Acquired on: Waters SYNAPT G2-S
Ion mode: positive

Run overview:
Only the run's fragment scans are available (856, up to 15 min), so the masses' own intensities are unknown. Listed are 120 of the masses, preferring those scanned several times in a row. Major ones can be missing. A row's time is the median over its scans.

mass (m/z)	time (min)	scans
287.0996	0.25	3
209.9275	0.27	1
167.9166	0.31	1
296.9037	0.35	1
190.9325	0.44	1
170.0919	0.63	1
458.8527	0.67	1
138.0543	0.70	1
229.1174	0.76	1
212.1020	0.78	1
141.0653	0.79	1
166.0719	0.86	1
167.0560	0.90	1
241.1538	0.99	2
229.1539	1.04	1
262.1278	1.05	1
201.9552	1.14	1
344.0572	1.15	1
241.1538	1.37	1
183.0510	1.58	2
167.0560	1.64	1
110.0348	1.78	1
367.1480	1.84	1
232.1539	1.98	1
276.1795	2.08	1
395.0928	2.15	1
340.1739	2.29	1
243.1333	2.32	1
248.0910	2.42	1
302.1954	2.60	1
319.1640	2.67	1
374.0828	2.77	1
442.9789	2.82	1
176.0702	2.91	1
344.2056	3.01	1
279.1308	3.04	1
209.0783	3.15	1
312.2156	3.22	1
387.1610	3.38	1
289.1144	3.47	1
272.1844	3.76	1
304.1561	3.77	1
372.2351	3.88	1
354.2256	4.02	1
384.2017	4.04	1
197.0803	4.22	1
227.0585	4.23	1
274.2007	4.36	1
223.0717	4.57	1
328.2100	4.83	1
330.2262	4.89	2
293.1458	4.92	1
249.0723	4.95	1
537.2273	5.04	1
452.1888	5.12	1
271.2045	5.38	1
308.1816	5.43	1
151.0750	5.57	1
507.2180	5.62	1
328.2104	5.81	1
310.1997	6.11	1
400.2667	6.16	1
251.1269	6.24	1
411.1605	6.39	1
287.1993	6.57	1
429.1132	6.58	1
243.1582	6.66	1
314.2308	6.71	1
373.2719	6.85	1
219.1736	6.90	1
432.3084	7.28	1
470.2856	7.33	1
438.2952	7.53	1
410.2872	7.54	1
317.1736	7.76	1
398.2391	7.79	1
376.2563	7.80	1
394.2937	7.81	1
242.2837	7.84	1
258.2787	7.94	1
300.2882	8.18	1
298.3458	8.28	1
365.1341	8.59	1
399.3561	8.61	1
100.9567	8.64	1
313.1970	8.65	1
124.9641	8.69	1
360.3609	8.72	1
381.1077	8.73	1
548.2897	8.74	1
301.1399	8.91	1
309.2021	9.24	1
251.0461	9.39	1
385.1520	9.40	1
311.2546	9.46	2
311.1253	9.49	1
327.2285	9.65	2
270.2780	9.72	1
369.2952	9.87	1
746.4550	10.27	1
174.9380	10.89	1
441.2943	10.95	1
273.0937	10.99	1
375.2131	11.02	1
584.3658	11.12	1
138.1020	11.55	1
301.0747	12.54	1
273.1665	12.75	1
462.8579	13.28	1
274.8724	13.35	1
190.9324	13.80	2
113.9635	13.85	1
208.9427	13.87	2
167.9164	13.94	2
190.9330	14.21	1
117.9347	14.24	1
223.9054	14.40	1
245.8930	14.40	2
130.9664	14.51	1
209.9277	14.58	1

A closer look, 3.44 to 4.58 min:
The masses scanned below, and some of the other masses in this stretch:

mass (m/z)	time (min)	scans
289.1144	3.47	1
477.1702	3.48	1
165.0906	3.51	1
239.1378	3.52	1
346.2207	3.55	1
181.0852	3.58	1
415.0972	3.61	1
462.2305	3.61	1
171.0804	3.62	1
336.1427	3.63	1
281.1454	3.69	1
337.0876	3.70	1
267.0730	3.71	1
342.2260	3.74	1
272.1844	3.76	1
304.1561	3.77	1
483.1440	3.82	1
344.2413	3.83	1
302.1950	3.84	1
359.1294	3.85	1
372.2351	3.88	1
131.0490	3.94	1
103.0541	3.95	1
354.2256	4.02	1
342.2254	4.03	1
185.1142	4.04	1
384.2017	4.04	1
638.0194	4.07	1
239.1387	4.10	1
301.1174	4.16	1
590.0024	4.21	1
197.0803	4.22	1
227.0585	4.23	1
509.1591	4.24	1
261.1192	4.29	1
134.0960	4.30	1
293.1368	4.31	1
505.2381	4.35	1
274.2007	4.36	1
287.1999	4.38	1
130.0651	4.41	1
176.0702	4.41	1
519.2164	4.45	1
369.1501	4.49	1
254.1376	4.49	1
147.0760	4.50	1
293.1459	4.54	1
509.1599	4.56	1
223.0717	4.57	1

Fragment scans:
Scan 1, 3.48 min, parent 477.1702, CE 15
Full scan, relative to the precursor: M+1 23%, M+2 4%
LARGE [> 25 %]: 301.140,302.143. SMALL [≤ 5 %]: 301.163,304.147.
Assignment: Tentatively alpha-CEHC glucuronide, Cc1c(C)c2c(c(C)c1OC1OC(C(=O)O)C(O)C(O)C1O)CCC(C)(CCC(=O)O)O2 or a related isomer (C22H30O10, [M+Na]+). Confidence 0.55.
Possible structures for C22H30O10 [M+Na]+ (probability): alpha-CEHC glucuronide, Cc1c(C)c2c(c(C)c1OC1OC(C(=O)O)C(O)C(O)C1O)CCC(C)(CCC(=O)O)O2, p=16%; none of these, p=84%
Peak assignments: 301.140 C16H22NaO4+ loss of C6H8O6

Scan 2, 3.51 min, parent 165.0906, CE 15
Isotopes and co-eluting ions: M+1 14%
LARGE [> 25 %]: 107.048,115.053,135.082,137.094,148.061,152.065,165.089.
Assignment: The ion is C10H13O2+. This scan alone may not settle the call.

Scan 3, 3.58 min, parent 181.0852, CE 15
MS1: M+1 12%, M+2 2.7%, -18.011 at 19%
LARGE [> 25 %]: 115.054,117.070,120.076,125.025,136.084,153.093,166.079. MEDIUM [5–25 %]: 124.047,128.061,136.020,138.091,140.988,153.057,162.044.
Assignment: The ion is C10H13O3+. This scan alone may not settle the call.

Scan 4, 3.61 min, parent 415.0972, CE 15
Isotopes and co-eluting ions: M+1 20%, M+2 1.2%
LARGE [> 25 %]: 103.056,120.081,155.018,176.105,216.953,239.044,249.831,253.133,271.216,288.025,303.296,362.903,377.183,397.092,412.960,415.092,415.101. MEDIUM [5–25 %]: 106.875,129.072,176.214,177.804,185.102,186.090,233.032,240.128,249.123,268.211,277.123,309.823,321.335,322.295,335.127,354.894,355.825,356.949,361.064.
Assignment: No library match. No confident formula. Mass differences fit 3 H2O to 361.064. Fragments with one fitting formula: 120.081 C8H10N+. Commonly read as 120.081 (phenylalanine immonium), though other structures fit.

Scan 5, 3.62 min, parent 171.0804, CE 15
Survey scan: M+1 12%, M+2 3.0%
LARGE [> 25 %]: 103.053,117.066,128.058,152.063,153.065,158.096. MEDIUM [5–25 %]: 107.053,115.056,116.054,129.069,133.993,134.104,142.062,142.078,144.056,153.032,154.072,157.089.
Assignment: C12H11O+; most likely C12H10O as [M+H]+. No structure assigned. Some main peaks are unassigned, so the spectrum may be mixed.

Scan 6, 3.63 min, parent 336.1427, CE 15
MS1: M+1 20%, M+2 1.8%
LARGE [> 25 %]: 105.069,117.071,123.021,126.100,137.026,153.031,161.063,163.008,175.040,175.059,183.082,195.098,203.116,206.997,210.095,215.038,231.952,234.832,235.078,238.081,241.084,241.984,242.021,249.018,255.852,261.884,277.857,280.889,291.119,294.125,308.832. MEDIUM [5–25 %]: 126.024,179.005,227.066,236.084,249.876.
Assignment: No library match. No confident formula.

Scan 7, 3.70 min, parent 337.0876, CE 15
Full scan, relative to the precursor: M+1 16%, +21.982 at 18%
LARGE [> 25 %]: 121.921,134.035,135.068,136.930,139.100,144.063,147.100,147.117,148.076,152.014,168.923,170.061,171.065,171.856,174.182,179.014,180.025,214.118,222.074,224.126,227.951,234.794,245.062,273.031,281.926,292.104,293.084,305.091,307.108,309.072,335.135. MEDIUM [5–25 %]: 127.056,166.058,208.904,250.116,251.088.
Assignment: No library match. No confident formula. Mass differences fit C3H2O3 to 251.088. Fragments with one fitting formula: 147.117 C11H15+.

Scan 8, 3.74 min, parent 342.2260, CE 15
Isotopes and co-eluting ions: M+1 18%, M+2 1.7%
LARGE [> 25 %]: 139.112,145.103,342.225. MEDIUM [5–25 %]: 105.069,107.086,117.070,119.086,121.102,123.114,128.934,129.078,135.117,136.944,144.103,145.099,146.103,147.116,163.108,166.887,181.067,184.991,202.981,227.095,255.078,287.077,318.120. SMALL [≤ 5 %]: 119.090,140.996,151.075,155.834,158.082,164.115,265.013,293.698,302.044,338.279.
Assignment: The ion is C18H32NO5+. This scan alone may not settle the call.

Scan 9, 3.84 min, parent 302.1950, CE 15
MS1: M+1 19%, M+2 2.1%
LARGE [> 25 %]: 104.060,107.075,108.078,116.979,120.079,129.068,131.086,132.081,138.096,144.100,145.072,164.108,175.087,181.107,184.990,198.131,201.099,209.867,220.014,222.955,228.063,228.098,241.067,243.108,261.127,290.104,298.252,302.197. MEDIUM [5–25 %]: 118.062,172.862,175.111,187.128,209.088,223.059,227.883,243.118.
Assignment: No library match. No confident formula. Fragments with one fitting formula: 132.081 C9H10N+, 131.086 C10H11+.

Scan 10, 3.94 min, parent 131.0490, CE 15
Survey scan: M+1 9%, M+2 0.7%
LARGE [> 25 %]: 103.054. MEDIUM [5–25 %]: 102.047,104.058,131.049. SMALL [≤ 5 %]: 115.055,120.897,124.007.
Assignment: The ion is C9H7O+. Confidence 0.99.
Possible structures for C9H8O2 [M+H-H2O]+ (probability): Cinnamic acid, O=C(O)C=Cc1ccccc1, p=20%; none of these, p=80%
Peak assignments: 103.054 C8H7+ loss of CO; 131.049 precursor

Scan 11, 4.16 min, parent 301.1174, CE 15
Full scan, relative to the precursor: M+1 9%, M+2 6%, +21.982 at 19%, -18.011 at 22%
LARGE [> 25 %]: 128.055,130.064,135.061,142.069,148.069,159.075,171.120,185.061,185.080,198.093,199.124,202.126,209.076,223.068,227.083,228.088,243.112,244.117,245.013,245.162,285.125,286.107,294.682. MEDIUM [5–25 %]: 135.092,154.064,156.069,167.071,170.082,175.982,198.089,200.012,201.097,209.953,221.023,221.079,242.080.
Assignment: Best ion formula, uncertain: C16H17N2O4+. This scan alone may not settle the call.

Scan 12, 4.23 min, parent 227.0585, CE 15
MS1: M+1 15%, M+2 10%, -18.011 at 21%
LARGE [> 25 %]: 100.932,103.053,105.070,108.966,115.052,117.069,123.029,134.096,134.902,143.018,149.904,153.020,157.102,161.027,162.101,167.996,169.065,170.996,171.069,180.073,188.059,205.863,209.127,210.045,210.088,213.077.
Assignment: Best ion formula, uncertain: C8H11N4O2S+. This scan alone may not settle the call. Some main peaks are unassigned, so the spectrum may be mixed.

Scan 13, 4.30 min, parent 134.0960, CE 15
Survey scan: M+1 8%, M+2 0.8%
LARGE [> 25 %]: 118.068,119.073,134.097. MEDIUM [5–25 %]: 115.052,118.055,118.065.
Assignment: The ion is C9H12N+. Confidence 0.99.
Possible structures for C9H11N [M+H]+ (probability): 2-Methylindoline, CC1Cc2ccccc2N1, p=42%; 2,5-dimethyl-6-methylidenecyclohexa-2,4-dien-1-imine, C=C1C(=N)C(C)=CC=C1C, p=4%; none of these, p=54%
Peak assignments: 118.065 C8H8N+ loss of CH4; 134.097 precursor

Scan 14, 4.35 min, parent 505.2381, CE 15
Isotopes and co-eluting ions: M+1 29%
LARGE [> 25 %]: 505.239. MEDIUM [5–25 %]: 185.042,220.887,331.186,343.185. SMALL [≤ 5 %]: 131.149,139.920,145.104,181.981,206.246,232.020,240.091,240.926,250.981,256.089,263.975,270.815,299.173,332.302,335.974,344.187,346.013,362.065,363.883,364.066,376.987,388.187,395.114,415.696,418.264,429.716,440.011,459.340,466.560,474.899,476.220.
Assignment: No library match. No confident formula. Mass differences fit C6H10O5 to 343.185.

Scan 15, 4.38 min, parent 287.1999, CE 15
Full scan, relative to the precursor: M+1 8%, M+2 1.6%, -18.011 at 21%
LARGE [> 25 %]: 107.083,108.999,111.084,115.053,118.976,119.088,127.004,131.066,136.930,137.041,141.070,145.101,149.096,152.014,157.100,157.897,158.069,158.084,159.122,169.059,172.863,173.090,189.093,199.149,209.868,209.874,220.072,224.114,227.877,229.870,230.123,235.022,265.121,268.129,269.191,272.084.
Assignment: Best ion formula, uncertain: C19H27O2+. Some main peaks are unassigned, so the spectrum may be mixed.

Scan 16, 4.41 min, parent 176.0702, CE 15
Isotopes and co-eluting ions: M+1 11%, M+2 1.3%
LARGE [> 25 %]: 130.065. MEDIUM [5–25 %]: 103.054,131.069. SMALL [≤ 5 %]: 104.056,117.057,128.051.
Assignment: The ion is C10H10NO2+. Confidence 1.00. Class: Indoles and derivatives.
Peak assignments: 103.054 C8H7+ loss of C2H3NO2; 130.065 C9H8N+ loss of CH2O2

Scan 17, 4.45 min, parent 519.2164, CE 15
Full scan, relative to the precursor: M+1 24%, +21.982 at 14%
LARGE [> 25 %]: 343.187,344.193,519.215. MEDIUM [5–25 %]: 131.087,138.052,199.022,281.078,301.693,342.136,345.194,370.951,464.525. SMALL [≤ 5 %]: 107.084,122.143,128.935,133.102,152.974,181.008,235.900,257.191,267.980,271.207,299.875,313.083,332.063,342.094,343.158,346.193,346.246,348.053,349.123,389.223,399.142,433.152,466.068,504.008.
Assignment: C25H36NaO10+; most likely C25H36O10 as [M+Na]+. No structure assigned. Confidence 0.86.
Peak assignments: 131.087 C10H11+; 199.022 C6H8NaO6+; 281.078 C15H14NaO4+; 343.187 C19H28NaO4+ loss of C6H8O6; 519.215 precursor

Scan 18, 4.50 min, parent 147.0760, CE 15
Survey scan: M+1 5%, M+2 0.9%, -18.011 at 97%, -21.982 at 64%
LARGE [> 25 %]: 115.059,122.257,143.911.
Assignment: Best ion formula, uncertain: C5H11N2O3+. This scan alone may not settle the call. Some main peaks are unassigned, so the spectrum may be mixed.

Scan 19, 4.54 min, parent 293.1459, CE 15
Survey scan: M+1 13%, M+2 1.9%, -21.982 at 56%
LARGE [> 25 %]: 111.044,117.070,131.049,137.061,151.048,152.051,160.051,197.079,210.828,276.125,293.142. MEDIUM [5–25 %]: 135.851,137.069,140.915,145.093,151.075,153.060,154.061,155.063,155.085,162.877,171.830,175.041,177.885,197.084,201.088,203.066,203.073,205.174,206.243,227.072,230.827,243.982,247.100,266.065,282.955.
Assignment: Best ion formula, uncertain: C13H22N2NaO4+. This ion alone may not settle the call.

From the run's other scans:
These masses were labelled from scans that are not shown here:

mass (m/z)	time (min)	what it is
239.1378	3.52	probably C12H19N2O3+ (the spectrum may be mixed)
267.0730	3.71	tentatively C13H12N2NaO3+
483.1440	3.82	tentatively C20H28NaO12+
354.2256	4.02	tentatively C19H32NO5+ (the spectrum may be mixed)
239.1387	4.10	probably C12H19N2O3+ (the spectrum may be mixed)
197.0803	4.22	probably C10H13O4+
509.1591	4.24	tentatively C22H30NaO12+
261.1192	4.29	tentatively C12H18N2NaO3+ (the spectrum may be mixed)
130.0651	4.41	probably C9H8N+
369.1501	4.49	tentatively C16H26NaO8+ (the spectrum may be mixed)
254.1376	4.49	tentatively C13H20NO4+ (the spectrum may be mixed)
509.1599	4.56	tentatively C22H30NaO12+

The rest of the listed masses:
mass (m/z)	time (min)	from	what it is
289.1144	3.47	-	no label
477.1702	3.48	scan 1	tentatively alpha-CEHC glucuronide or an isomer, C22H30O10 [M+Na]+
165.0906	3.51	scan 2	probably C10H13O2+
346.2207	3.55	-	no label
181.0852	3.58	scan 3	probably C10H13O3+
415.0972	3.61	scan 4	no label
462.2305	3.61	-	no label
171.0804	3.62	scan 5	probably C12H10O [M+H]+ (the spectrum may be mixed)
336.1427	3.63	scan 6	no label
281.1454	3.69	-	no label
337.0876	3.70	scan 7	no label
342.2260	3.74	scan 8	probably C18H32NO5+
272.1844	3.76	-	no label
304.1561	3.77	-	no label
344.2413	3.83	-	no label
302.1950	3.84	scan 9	no label
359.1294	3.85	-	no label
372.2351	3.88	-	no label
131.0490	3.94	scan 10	C9H7O+
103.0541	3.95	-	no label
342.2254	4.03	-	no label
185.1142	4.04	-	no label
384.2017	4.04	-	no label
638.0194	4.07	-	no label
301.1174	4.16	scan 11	tentatively C16H17N2O4+
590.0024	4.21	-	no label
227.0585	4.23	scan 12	tentatively C8H11N4O2S+ (the spectrum may be mixed)
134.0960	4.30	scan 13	C9H12N+
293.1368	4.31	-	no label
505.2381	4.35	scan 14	no label
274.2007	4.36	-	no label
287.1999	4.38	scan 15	tentatively C19H27O2+ (the spectrum may be mixed)
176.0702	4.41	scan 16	C10H10NO2+
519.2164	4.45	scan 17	probably C25H36O10 [M+Na]+
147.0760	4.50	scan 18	tentatively C5H11N2O3+ (the spectrum may be mixed)
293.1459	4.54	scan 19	tentatively C13H22N2NaO4+
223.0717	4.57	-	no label